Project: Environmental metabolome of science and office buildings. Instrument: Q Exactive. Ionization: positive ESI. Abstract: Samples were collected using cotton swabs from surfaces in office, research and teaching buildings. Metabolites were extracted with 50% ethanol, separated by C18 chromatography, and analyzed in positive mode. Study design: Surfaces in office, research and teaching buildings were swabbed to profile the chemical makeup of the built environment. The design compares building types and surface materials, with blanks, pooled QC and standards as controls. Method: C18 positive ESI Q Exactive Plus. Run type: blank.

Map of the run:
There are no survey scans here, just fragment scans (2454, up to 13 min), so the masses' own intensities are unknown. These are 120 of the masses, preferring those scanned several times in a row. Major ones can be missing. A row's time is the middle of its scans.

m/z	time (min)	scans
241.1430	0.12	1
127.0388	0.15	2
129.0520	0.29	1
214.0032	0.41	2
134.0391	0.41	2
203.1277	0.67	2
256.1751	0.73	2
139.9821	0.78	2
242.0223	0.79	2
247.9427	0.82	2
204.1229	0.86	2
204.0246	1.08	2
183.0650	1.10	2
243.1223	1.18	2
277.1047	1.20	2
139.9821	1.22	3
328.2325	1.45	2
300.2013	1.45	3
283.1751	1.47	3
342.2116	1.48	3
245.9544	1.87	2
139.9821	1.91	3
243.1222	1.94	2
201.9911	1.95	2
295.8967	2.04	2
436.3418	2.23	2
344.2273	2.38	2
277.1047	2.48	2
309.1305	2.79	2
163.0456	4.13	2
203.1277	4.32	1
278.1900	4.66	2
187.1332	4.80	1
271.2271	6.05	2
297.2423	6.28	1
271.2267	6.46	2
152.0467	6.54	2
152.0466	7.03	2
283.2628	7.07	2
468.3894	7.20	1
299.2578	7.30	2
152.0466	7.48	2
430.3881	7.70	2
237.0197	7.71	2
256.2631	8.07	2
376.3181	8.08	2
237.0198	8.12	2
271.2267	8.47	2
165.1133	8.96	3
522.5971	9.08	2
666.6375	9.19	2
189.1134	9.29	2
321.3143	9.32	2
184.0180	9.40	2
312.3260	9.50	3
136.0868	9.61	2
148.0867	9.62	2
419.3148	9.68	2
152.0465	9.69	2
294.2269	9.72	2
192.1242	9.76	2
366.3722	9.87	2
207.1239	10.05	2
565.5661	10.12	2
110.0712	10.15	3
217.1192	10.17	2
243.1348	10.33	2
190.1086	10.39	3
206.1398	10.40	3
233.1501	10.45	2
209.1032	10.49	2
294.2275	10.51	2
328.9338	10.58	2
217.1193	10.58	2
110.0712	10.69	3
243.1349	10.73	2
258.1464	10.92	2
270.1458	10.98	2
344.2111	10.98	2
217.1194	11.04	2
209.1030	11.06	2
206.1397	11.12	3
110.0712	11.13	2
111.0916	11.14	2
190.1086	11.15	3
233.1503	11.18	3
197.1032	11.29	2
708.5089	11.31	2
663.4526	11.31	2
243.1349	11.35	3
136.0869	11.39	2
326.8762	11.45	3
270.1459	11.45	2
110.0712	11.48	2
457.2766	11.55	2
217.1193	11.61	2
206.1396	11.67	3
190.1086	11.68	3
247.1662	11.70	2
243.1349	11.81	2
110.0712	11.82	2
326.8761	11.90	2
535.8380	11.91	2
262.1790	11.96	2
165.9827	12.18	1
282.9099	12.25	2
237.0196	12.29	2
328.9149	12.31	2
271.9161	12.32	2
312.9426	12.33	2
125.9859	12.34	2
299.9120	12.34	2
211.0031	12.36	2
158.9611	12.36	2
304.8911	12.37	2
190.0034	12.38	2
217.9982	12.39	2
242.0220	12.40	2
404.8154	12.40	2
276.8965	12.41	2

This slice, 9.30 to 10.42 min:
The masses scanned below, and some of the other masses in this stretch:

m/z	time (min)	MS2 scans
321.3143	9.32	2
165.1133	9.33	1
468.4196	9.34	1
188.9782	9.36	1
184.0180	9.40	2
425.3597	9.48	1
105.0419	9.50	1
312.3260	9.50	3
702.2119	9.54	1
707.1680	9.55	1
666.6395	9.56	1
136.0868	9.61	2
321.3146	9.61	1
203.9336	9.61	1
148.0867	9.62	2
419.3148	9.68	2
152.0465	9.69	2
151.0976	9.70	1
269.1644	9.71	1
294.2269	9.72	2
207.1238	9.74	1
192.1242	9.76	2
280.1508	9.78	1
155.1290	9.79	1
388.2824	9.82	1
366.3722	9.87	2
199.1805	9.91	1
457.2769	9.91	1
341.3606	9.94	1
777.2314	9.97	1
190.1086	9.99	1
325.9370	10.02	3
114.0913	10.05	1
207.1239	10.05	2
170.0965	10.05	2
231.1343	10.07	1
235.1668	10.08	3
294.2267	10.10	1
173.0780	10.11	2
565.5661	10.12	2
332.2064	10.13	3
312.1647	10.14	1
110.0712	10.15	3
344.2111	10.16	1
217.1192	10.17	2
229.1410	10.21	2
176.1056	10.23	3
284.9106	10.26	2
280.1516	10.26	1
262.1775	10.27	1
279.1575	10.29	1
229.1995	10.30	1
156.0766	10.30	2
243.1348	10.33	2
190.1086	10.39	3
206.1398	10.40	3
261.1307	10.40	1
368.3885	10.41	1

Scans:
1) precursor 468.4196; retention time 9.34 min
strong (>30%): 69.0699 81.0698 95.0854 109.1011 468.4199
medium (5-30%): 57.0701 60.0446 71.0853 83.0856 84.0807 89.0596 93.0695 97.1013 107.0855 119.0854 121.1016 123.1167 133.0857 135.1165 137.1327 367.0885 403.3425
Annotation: Likely formula C32H53NO ([M+H]+, ion C32H54NO+).
Peak assignments: 57.0701: C4H9+ | 60.0446: C2H6NO+ | 69.0699: C5H9+ | 71.0853: C5H11+ | 81.0698: C6H9+ | 83.0856: C6H11+ | 84.0807: C5H10N+ | 93.0695: C7H9+ | 95.0854: C7H11+ | 97.1013: C7H13+ | 107.0855: C8H11+ | 109.1011: C8H13+ | 119.0854: C9H11+ | 121.1016: C9H13+ | 123.1167: C9H15+ | 135.1165: C10H15+ | 137.1327: C10H17+ | 468.4199: precursor

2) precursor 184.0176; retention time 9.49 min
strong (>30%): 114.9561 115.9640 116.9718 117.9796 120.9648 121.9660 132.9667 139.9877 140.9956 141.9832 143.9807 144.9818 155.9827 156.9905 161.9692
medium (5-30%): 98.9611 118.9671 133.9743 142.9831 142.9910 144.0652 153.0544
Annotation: Likely inorganic or metal-containing ion.

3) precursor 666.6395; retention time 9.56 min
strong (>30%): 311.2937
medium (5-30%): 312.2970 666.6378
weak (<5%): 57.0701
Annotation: Ion formula probably C42H84NO4+.
Peak assignments: 311.2937: C20H39O2+ | 666.6378: precursor

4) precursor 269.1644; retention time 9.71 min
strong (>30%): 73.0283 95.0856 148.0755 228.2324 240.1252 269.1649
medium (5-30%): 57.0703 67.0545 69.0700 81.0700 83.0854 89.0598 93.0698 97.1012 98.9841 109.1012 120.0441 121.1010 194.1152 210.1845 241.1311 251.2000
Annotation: Low-mass fragments fit 121.1010 C9H13+, 109.1012 C8H13+, 97.1012 C7H13+, 95.0856 C7H11+, 93.0698 C7H9+, 89.0598 C4H9O2+, 83.0854 C6H11+, 81.0700 C6H9+, 69.0700 C5H9+, 67.0545 C5H7+, 57.0703 C4H9+.

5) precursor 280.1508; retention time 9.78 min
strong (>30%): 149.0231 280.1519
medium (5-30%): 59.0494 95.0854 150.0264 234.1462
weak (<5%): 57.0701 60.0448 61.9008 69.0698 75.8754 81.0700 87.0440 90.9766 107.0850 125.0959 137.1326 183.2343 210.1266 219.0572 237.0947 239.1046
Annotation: Neutral losses: CH2O2 to 234.1462. Low-mass fragments fit 125.0959 C8H13O+, 95.0854 C7H11+, 87.0440 C4H7O2+, 81.0700 C6H9+, 69.0698 C5H9+, 59.0494 C3H7O+, 57.0701 C4H9+.

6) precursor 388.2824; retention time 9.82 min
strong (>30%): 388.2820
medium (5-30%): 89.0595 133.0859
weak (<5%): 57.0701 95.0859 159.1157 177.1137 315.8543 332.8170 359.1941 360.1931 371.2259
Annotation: Low-mass fragments fit 133.0859 C6H13O3+, 95.0859 C7H11+, 89.0595 C4H9O2+, 57.0701 C4H9+. Often a marker: 133.0859 (polyethylene glycol unit), 89.0595 (polyethylene glycol unit); isomers are possible.

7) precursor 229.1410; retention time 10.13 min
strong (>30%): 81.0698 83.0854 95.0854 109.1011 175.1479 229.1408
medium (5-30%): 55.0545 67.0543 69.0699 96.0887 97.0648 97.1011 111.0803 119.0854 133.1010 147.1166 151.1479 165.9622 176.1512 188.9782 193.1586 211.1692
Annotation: Ion formula probably C10H22NaO4+. This ion alone may not settle the call.
Peak assignments: 55.0545: C4H7+ | 67.0543: C5H7+ | 69.0699: C5H9+ | 81.0698: C6H9+ | 83.0854: C6H11+ | 95.0854: C7H11+ | 97.0648: C6H9O+ | 97.1011: C7H13+ | 109.1011: C8H13+ | 111.0803: C7H11O+ | 119.0854: C9H11+ | 133.1010: C10H13+ | 229.1408: precursor

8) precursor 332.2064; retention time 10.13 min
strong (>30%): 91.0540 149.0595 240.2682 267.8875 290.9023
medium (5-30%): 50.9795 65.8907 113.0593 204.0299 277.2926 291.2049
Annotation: Ion formula probably C16H30NO6+. The call may need more than this one scan.

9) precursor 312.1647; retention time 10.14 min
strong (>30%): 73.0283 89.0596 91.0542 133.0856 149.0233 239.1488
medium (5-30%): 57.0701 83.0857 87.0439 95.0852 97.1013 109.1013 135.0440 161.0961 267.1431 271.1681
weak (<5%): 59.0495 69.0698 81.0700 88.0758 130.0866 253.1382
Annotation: Ranked ion formulas (unconfirmed): C12H26NO8+ 0.80. If right, neutral C12H22O8, [M+NH4]+. Under C12H26NO8+: fragments: 267.1431 C11H23O7+, 239.1488 C10H23O6+, 161.0961 C11H13O+, 149.0233 C8H5O3+, 135.0440 C8H7O2+, 133.0856 C6H13O3+, 109.1013 C8H13+, 97.1013 C7H13+, 95.0852 C7H11+, 91.0542 C7H7+, 89.0596 C4H9O2+, 87.0439 C4H7O2+, 83.0857 C6H11+, 73.0283 C3H5O2+, 69.0698 C5H9+, 59.0495 C3H7O+, 57.0701 C4H9+. Neutral losses: CH3NO to 267.1431.

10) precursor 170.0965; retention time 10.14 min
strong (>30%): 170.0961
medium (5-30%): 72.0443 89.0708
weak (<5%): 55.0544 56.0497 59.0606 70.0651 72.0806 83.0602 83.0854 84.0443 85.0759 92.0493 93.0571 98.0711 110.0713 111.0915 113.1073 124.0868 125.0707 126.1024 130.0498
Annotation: Ion formula probably C12H12N+. Possibly formed in the source.

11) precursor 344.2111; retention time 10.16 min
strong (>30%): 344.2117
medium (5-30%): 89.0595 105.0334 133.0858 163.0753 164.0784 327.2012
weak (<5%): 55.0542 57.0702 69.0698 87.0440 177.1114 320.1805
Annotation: Low-mass fragments fit 133.0858 C6H13O3+, 89.0595 C4H9O2+, 87.0440 C4H7O2+, 69.0698 C5H9+, 57.0702 C4H9+, 55.0542 C4H7+. Often a marker: 133.0858 (polyethylene glycol unit), 89.0595 (polyethylene glycol unit); isomers are possible.

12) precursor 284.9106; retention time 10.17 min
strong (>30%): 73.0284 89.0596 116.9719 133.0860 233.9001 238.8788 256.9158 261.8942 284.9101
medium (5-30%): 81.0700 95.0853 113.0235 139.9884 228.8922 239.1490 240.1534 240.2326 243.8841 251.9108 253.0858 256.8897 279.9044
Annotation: Likely inorganic or metal-containing ion.

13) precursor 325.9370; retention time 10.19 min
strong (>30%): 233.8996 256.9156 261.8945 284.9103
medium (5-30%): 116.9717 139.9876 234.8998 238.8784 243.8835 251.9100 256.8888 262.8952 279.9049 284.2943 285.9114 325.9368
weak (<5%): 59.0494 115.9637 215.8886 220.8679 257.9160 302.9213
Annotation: Likely inorganic or metal-containing ion.

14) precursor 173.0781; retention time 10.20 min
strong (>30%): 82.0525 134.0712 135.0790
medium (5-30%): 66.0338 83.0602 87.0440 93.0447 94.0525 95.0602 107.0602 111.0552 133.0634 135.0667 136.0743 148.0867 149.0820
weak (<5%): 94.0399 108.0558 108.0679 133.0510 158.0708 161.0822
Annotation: Low-mass fragments fit 149.0820 C7H9N4+, 135.0667 C6H7N4+, 134.0712 C7H8N3+, 111.0552 C5H7N2O+, 107.0602 C6H7N2+, 95.0602 C5H7N2+, 93.0447 C5H5N2+, 83.0602 C4H7N2+, 66.0338 C4H4N+.

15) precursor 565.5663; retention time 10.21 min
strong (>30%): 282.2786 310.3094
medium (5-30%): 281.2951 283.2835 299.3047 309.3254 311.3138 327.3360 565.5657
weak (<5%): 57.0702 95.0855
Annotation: Likely N-[2-(hexadecanoylamino)ethyl]octadecanamide, CCCCCCCCCCCCCCCCCC(=O)NCCNC(=O)CCCCCCCCCCCCCCC or a close isomer (C36H72N2O2, [M+H]+).
Peak assignments: 281.2951: C18H37N2+ | 282.2786: C18H36NO+ | 299.3047: C18H39N2O+ | 309.3254: C20H41N2+ | 310.3094: C20H40NO+ | 327.3360: C20H43N2O+ | 565.5657: precursor

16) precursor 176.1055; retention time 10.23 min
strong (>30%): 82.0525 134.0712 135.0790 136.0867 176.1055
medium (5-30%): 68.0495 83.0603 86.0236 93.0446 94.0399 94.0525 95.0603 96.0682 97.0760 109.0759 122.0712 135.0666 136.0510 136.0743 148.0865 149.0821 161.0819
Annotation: Low-mass fragments fit 161.0819 C8H9N4+, 149.0821 C7H9N4+, 148.0865 C8H10N3+, 136.0867 C7H10N3+, 135.0666 C6H7N4+, 134.0712 C7H8N3+, 122.0712 C6H8N3+, 109.0759 C6H9N2+, 68.0495 C4H6N+.

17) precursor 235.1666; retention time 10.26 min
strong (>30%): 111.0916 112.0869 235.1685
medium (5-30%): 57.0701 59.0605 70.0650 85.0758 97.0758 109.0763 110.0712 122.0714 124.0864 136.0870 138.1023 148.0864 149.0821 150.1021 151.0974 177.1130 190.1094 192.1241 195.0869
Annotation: Ranked ion formulas (unconfirmed): C11H19N6+ 0.52. If right, neutral C11H18N6, [M+H]+. Under C11H19N6+: assigned product ions: 192.1241 C9H14N5+, 190.1094 C9H12N5+, 151.0974 C7H11N4+, 150.1021 C8H12N3+, 149.0821 C7H9N4+, 148.0864 C8H10N3+, 138.1023 C7H12N3+, 136.0870 C7H10N3+, 124.0864 C6H10N3+, 122.0714 C6H8N3+, 112.0869 C5H10N3+, 111.0916 C6H11N2+, 110.0712 C5H8N3+, 109.0763 C6H9N2+, 97.0758 C5H9N2+, 85.0758 C4H9N2+, 70.0650 C4H8N+, 59.0605 C2H7N2+, 57.0701 C4H9+. Neutral losses: C2H7N to 190.1094.

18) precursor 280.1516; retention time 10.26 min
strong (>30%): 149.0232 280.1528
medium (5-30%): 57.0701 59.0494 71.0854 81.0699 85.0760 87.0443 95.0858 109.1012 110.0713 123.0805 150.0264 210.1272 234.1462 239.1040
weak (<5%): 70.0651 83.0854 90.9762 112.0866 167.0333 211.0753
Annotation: Ranked ion formulas (unconfirmed): C13H23NNaO4+ 0.12. Neutral losses: CH2O2 to 234.1462. Low-mass fragments fit 123.0805 C8H11O+, 110.0713 C5H8N3+, 109.1012 C8H13+, 95.0858 C7H11+, 87.0443 C4H7O2+, 85.0760 C4H9N2+, 81.0699 C6H9+, 71.0854 C5H11+, 59.0494 C3H7O+, 57.0701 C4H9+.

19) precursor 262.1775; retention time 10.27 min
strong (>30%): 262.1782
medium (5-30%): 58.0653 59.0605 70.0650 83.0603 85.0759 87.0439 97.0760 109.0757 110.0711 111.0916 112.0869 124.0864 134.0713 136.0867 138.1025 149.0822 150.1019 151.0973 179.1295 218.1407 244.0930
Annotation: Ion formula probably C14H25NNaO2+. This ion alone may not settle the call.

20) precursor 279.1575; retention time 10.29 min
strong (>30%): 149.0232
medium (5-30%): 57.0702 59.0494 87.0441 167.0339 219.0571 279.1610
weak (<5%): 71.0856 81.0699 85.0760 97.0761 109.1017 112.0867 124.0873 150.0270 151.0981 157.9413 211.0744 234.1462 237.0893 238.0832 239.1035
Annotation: Likely formula C16H22O4 ([M+H]+, ion C16H23O4+). Likely class: Benzene and substituted derivatives.
Possible structures for C16H22O4 [M+H]+ (probability): Dibutyl phthalate, CCCCOC(=O)c1ccccc1C(=O)OCCCC: 20% | MEHP, CCCCC(CC)COC(=O)c1ccccc1C(=O)O: 11% | Diisobutyl phthalate, CC(C)COC(=O)c1ccccc1C(=O)OCC(C)C: 10% | Octyl hydrogen phthalate, CCCCCCCCOC(=O)c1ccccc1C(=O)O: 4% | other: 55%
Peak assignments: 57.0702: C4H9+ | 59.0494: C3H7O+ | 71.0856: C5H11+ | 87.0441: C4H7O2+ | 149.0232: C8H5O3+ | 167.0339: C8H7O4+ | 279.1610: precursor

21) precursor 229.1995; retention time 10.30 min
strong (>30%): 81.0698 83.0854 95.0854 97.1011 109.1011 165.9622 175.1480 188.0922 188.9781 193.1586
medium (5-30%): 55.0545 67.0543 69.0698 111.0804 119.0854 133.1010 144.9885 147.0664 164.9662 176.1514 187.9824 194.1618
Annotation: Ion formula probably C13H26NO2+. What was isolated is the M+1 isotope of that ion.

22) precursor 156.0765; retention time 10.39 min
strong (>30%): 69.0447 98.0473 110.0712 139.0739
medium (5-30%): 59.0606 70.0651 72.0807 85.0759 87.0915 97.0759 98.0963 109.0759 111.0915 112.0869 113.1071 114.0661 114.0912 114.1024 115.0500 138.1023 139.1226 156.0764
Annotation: [M+H]+ of C6H9N3O2, probably histidine, NC(Cc1c[nH]cn1)C(=O)O.
Possible structures for C6H9N3O2 [M+H]+ (probability): histidine, NC(Cc1c[nH]cn1)C(=O)O: 75% | other: 25%
Peak assignments: 59.0606: C2H7N2+ | 69.0447: C3H5N2+ | 70.0651: C4H8N+ | 72.0807: C4H10N+ | 85.0759: C4H9N2+ | 97.0759: C5H9N2+ | 110.0712: C5H8N3+ histidine immonium | 112.0869: C5H10N3+ | 114.0661: C4H8N3O+ | 115.0500: C4H7N2O2+ | 139.0739: C6H9N3O+• | 156.0764: precursor

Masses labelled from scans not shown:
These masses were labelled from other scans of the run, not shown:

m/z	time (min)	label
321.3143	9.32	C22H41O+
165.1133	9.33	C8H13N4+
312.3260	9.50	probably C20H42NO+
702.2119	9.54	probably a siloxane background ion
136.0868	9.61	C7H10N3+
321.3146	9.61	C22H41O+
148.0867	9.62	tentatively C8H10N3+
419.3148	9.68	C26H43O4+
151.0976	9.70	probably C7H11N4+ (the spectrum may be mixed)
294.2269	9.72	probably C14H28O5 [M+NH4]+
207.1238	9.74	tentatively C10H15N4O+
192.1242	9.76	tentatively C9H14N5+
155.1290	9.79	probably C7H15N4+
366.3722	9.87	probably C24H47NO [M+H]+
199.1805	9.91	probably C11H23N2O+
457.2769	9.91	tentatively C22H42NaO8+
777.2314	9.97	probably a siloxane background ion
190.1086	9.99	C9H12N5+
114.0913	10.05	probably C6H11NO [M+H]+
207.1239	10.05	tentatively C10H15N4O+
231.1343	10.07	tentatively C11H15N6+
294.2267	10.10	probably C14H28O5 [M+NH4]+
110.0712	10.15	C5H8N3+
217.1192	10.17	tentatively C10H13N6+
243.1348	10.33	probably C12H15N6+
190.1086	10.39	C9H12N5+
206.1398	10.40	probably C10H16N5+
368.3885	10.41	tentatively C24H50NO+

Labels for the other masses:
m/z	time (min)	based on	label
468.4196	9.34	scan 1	probably C32H53NO [M+H]+
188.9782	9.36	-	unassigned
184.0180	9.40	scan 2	probably an inorganic or metal-containing ion
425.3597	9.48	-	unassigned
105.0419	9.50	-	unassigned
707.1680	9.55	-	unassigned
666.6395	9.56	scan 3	tentatively C42H84NO4+
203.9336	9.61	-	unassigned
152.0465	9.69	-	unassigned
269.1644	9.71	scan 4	unassigned
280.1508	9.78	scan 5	unassigned
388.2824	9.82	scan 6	unassigned
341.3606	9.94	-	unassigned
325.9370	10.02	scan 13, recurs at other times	probably an inorganic or metal-containing ion (perhaps background, or a peak's tail)
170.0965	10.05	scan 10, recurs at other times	tentatively C12H12N+ (perhaps background, or a peak's tail)
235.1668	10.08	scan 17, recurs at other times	unassigned (perhaps background, or a peak's tail)
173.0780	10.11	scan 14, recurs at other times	unassigned (perhaps background, or a peak's tail)
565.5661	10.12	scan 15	likely N-[2-(hexadecanoylamino)ethyl]octadecanamide or an isomer, C36H72N2O2 [M+H]+, usually a lab contaminant
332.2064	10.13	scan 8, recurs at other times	tentatively C16H30NO6+ (perhaps background, or a peak's tail)
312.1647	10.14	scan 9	unassigned
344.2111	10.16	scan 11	unassigned
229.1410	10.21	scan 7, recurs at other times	tentatively C10H22NaO4+ (perhaps background, or a peak's tail)
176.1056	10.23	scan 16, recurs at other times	unassigned (perhaps background, or a peak's tail)
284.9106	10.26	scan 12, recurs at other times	probably an inorganic or metal-containing ion (perhaps background, or a peak's tail)
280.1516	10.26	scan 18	unassigned
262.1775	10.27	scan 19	tentatively C14H25NNaO2+
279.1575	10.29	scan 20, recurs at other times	probably C16H22O4 [M+H]+ (perhaps background, or a peak's tail)
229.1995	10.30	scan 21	perhaps an isotope peak of C13H26NO2+
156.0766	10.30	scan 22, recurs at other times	likely histidine, C6H9N3O2 [M+H]+ (perhaps background, or a peak's tail)
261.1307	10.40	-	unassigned